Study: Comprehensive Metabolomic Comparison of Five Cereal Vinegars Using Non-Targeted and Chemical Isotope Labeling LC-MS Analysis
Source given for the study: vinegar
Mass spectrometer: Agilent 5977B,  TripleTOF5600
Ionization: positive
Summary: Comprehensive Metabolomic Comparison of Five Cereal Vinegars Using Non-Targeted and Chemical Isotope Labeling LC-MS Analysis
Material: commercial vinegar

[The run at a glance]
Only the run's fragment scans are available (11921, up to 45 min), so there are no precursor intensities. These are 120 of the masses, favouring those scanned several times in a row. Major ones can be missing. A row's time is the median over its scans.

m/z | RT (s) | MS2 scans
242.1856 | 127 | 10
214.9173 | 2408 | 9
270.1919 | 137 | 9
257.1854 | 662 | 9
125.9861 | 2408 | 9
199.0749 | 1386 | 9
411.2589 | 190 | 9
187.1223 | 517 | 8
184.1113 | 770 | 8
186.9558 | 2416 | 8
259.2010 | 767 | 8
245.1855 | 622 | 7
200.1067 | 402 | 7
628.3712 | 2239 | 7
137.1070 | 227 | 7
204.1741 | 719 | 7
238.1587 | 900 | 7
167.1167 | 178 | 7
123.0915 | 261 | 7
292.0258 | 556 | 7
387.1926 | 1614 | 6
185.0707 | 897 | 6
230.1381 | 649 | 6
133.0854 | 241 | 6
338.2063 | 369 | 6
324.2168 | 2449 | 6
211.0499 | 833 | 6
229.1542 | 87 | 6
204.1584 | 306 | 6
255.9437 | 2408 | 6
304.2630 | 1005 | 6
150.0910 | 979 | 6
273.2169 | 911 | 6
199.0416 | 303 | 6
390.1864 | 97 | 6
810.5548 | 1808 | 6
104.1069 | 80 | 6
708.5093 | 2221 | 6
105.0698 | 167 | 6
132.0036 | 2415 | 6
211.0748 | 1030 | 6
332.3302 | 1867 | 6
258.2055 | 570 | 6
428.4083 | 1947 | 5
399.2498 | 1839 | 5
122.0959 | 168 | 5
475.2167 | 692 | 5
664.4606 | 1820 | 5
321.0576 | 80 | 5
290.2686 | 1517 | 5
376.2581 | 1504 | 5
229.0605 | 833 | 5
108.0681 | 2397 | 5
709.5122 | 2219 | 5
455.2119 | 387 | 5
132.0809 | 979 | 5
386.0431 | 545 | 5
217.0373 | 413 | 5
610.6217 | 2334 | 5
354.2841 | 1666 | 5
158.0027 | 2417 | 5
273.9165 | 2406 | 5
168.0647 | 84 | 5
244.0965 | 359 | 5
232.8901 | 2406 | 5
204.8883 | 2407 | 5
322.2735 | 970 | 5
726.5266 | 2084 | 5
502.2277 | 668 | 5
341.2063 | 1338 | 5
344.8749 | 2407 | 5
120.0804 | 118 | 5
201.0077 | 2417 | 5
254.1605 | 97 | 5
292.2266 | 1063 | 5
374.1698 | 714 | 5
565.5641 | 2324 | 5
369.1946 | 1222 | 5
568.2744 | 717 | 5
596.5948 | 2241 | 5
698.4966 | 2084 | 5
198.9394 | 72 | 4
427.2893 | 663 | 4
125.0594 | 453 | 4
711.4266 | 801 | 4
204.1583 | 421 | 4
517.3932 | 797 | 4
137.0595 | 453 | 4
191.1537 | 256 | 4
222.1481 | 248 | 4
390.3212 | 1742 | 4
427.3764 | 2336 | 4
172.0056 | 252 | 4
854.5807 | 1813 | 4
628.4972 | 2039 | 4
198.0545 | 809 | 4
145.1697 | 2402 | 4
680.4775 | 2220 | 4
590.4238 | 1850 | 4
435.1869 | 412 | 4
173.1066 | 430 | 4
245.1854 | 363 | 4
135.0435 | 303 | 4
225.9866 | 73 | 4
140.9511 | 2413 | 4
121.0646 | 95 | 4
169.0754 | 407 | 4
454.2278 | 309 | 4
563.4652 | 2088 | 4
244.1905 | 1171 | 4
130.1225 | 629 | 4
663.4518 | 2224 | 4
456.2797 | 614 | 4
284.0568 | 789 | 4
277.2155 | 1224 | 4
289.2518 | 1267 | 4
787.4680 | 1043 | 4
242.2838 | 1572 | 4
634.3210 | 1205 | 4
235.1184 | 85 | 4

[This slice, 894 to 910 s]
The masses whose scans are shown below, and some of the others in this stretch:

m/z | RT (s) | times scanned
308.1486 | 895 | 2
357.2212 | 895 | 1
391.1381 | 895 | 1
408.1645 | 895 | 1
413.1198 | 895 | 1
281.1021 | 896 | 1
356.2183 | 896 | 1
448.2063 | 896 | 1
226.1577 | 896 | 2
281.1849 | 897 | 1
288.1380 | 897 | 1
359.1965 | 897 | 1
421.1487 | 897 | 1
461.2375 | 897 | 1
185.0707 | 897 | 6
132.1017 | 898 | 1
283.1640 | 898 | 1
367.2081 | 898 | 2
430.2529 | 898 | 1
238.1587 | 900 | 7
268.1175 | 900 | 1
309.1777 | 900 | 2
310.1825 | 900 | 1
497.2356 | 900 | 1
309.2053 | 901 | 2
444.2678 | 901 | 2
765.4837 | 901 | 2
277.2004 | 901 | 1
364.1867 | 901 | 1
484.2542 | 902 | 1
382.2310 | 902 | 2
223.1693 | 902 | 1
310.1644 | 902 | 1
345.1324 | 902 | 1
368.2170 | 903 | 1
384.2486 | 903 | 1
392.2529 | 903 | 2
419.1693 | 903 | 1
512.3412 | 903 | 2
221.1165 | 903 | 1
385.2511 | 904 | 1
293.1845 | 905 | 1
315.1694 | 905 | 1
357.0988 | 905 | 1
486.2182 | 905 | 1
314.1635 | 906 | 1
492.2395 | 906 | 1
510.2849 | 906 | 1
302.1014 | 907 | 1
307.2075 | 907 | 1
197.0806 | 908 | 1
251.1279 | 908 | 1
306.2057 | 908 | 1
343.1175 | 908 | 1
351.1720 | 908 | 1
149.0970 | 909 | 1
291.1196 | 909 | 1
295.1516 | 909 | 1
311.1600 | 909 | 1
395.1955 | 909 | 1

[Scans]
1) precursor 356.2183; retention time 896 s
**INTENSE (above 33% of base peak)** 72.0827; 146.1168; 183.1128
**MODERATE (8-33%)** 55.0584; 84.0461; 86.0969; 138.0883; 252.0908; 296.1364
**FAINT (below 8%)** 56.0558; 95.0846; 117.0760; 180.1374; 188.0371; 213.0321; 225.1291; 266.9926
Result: Composition C17H30N3O5+; not identified further. Estimated probability 0.96.
Fragment ions:
  86.0969 C5H12N+
  95.0846 C7H11+
  138.0883 C3H12N3O3+
  146.1168 C7H16NO2+
  180.1374 C11H18NO+
  183.1128 C9H15N2O2+
  225.1291 C16H17O+

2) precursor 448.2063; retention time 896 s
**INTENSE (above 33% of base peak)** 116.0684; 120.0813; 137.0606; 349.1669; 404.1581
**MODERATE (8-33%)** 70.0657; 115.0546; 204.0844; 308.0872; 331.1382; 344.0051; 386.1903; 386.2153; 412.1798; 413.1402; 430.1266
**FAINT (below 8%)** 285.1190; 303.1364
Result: By mass alone: 120.0813 C8H10N+, 115.0546 C9H7+, 70.0657 C4H8N+. Possible markers: 120.0813 (phenylalanine immonium). Formula: undetermined. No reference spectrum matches.

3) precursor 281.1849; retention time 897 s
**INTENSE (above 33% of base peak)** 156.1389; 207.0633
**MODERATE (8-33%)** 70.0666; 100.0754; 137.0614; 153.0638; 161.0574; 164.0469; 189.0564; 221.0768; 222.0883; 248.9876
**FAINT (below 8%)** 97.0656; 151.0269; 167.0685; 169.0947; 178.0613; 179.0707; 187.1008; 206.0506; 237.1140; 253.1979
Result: Likely formula C15H24N2O3 ([M+H]+, ion C15H25N2O3+). Estimated probability 0.85.
Fragment ions:
  97.0656 C6H9O+
  100.0754 C5H10NO+
  156.1389 C9H18NO+
  164.0469 C9H8O3+•
  179.0707 C10H11O3+

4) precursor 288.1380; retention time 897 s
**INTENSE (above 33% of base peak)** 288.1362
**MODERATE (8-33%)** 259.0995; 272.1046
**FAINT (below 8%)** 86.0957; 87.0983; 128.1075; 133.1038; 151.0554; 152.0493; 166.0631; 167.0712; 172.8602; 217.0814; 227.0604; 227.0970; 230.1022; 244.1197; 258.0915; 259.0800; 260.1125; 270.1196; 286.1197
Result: Tentative composition C20H18NO+.

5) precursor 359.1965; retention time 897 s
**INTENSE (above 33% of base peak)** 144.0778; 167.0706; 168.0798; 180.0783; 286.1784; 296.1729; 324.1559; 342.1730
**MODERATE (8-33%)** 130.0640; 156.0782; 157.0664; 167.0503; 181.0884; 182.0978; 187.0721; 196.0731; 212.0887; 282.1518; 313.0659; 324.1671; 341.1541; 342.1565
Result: Neutral losses: NH3 to 342.1730. Formula: undetermined. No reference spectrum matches.

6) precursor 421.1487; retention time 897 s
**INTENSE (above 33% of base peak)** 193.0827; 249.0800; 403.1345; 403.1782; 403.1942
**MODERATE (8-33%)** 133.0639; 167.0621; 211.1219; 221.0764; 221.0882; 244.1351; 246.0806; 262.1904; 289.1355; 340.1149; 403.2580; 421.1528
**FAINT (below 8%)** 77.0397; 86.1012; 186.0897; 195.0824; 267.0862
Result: Tentative composition C21H25O9+. This scan alone may not settle the call. Some main peaks are unassigned, so the spectrum may be mixed.

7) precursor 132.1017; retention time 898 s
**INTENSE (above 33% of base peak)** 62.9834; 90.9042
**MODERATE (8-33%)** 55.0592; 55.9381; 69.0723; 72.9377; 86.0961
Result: Composition C6H14NO2+; not identified further. Some main peaks are unassigned, so the spectrum may be mixed.

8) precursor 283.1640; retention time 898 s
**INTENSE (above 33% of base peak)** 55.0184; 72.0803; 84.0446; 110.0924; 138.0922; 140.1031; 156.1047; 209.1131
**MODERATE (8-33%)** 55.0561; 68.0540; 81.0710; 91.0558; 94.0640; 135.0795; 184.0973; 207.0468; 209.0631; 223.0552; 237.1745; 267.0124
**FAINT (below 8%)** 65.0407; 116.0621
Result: By mass alone: 84.0446 C4H6NO+, 81.0710 C6H9+, 72.0803 C4H10N+, 55.0184 C3H3O+. Possible markers: 84.0446 (glutamate or glutamine fragment). Formula: undetermined. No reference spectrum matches.

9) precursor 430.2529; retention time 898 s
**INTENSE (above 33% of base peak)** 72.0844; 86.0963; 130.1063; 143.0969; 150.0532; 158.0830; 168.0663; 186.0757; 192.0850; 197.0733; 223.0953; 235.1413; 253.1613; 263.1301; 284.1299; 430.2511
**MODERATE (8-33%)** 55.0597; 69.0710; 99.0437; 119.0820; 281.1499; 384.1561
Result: By mass alone: 168.0663 C8H10NO3+, 86.0963 C5H12N+, 69.0710 C5H9+. Possible markers: 86.0963 (leucine or isoleucine immonium). Formula: undetermined. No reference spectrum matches.

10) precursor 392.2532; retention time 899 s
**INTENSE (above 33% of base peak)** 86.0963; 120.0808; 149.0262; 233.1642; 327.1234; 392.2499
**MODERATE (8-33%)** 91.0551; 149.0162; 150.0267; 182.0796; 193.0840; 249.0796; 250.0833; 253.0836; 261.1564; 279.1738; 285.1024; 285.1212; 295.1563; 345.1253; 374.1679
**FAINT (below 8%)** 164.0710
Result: By mass alone: 120.0808 C8H10N+, 91.0551 C7H7+, 86.0963 C5H12N+. Possible markers: 120.0808 (phenylalanine immonium), 86.0963 (leucine or isoleucine immonium). Tentative formulas, best first: C21H34N3O4+ 0.11. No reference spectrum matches.

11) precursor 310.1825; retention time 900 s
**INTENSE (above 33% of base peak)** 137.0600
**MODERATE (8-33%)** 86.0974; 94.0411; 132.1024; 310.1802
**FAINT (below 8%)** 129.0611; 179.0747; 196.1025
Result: Tentative composition C17H28NO2S+. Estimated probability 0.52.
Fragment ions:
  86.0974 C5H12N+
  132.1024 C6H14NO2+
  137.0600 C8H9O2+
  310.1802 C17H28NO2S+ (precursor)

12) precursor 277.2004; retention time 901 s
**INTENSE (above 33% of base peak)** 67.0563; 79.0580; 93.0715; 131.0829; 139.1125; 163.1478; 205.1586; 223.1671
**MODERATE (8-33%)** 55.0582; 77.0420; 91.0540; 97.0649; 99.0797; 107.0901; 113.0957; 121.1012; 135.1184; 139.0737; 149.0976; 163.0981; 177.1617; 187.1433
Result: By mass alone: 121.1012 C9H13+. Formula: undetermined. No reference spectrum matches.

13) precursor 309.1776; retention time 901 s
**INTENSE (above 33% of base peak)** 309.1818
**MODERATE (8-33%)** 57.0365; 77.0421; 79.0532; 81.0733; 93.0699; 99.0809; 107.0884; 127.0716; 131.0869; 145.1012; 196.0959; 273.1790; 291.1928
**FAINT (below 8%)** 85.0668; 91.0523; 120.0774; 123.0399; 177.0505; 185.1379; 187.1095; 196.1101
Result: Tentative composition C16H25N2O4+. This spectrum alone may not be enough to confirm it.

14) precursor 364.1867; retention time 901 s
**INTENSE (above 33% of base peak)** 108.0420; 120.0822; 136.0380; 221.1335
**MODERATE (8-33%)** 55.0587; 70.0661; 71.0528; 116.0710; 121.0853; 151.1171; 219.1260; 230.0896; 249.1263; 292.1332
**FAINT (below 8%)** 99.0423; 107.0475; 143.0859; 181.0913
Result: By mass alone: 143.0859 C11H11+, 116.0710 C5H10NO2+, 70.0661 C4H8N+. Possible markers: 70.0661 (proline immonium). Formula: undetermined. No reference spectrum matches.

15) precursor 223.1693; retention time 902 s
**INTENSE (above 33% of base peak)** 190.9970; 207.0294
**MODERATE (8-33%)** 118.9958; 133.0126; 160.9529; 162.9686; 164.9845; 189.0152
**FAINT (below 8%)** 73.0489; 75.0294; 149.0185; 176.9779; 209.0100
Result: Tentative composition C14H23O2+. This spectrum alone may not be enough to confirm it. Some main peaks are unassigned, so the spectrum may be mixed.

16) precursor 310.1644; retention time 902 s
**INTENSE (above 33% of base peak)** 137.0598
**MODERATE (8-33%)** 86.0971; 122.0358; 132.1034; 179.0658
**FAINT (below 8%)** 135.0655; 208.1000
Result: Tentative composition C16H24NO5+. Estimated probability 0.69.
Fragment ions:
  86.0971 C5H12N+
  122.0358 C7H6O2+•
  135.0655 C5H11O4+
  137.0598 C8H9O2+

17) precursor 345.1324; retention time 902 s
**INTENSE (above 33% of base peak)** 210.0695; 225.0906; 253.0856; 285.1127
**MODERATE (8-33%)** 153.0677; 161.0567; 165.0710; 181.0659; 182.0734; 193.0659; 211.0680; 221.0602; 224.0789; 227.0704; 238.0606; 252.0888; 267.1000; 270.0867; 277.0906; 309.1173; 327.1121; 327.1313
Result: Likely formula C19H20O6 ([M+H]+, ion C19H21O6+). Estimated probability 0.83.
Fragment ions:
  165.0710 C13H9+
  181.0659 C13H9O+
  182.0734 C13H10O+•
  193.0659 C14H9O+
  225.0906 C15H13O2+
  227.0704 C14H11O3+
  253.0856 C16H13O3+ (loss of C3H8O3)
  267.1000 C17H15O3+ (loss of C2H6O3)
  285.1127 C17H17O4+ (loss of C2H4O2)

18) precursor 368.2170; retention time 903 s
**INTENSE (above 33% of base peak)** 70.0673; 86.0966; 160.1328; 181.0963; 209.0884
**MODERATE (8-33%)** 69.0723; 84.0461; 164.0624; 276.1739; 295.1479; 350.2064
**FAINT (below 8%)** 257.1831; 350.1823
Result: Likely formula C18H29N3O5 ([M+H]+, ion C18H30N3O5+). Estimated probability 0.73.
Fragment ions:
  86.0966 C5H12N+
  160.1328 C8H18NO2+
  181.0963 C9H13N2O2+
  276.1739 C17H24O3+•
  350.2064 C18H28N3O4+ (loss of H2O)

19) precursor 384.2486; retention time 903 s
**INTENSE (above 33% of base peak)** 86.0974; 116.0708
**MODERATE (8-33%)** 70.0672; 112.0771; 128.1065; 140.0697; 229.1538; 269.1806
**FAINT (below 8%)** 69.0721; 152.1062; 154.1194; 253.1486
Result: Likely formula C19H33N3O5 ([M+H]+, ion C19H34N3O5+). Estimated probability 0.96. Class: Carboxylic acids and derivatives.
Fragment ions:
  86.0974 C5H12N+
  116.0708 C5H10NO2+
  128.1065 C7H14NO+
  140.0697 C7H10NO2+
  152.1062 C9H14NO+
  229.1538 C11H21N2O3+
Ranked candidates for C19H33N3O5 [M+H]+:
  CCC(C)C(NC(C)=O)C(=O)NC(C(=O)N1CCCC1C(=O)O)C(C)CC (in silico): 0.06
  CCC(C)C(NC(C)=O)C(=O)NC(CC(C)C)C(=O)N1CCCC1C(=O)O (in silico): 0.05
  something else: 0.89

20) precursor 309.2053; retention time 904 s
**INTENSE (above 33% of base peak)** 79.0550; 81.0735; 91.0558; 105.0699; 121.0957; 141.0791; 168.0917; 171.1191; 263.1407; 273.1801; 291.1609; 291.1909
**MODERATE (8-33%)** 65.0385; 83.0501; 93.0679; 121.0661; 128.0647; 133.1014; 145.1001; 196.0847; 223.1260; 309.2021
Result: Composition C18H29O4+; not identified further.

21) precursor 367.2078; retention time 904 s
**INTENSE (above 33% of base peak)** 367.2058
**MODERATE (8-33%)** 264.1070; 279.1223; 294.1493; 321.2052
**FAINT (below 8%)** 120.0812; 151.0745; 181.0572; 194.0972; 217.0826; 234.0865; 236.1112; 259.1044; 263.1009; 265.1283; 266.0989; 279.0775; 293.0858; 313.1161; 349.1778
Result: Neutral losses: CH2O2 to 321.2052. By mass alone: 120.0812 C8H10N+. Formula: undetermined. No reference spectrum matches.

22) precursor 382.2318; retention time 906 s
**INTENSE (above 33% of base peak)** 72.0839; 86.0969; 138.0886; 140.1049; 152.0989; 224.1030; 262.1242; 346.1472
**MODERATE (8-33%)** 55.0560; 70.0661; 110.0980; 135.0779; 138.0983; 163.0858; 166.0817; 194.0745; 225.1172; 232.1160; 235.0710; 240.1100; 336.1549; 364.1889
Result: Composition C19H32N3O5+; not identified further. Another ion of the same compound would help confirm this.

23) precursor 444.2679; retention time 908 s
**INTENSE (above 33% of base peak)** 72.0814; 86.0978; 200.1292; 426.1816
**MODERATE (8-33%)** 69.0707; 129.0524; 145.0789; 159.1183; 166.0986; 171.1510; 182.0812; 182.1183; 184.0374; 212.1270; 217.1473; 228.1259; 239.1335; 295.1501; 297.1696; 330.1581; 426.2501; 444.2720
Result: By mass alone: 72.0814 C4H10N+, 69.0707 C5H9+. Formula: undetermined. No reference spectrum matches.

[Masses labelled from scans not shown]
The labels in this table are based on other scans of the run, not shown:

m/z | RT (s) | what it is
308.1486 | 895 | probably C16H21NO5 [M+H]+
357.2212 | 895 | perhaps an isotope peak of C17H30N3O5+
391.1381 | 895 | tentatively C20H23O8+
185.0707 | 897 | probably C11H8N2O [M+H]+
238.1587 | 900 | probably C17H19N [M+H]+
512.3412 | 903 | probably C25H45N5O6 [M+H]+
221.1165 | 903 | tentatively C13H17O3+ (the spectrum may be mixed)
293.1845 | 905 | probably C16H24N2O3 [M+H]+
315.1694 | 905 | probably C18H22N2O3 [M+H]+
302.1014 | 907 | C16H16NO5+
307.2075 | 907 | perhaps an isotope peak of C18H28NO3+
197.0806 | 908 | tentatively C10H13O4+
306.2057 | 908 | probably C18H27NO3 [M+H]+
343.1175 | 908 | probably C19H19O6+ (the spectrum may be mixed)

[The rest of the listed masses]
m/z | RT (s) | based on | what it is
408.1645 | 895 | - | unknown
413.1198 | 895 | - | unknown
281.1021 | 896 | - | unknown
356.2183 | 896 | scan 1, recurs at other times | C17H30N3O5+ (perhaps background, or a peak's tail)
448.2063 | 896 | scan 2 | unknown
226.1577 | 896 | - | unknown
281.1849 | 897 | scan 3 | probably C15H24N2O3 [M+H]+
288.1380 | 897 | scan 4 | tentatively C20H18NO+
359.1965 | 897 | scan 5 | unknown
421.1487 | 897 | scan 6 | tentatively C21H25O9+ (the spectrum may be mixed)
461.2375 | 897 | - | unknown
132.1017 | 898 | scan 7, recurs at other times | probably C6H14NO2+ (the spectrum may be mixed) (perhaps background, or a peak's tail)
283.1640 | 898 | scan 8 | unknown
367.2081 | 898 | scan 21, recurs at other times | unknown (perhaps background, or a peak's tail)
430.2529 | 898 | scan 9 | unknown
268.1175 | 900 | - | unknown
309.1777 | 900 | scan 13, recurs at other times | tentatively C16H25N2O4+ (perhaps background, or a peak's tail)
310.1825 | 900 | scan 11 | tentatively C17H28NO2S+
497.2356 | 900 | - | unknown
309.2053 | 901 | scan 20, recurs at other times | probably C18H29O4+ (perhaps background, or a peak's tail)
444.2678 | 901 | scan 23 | unknown
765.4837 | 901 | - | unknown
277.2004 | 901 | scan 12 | unknown
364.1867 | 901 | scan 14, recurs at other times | unknown (perhaps background, or a peak's tail)
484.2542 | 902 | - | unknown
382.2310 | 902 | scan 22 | probably C19H32N3O5+
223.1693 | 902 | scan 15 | tentatively C14H23O2+ (the spectrum may be mixed)
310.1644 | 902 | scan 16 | tentatively C16H24NO5+
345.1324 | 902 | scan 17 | probably C19H20O6 [M+H]+
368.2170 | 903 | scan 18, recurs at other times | probably C18H29N3O5 [M+H]+ (perhaps background, or a peak's tail)
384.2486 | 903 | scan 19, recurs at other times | probably C19H33N3O5 [M+H]+ (perhaps background, or a peak's tail)
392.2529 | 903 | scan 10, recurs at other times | unknown (perhaps background, or a peak's tail)
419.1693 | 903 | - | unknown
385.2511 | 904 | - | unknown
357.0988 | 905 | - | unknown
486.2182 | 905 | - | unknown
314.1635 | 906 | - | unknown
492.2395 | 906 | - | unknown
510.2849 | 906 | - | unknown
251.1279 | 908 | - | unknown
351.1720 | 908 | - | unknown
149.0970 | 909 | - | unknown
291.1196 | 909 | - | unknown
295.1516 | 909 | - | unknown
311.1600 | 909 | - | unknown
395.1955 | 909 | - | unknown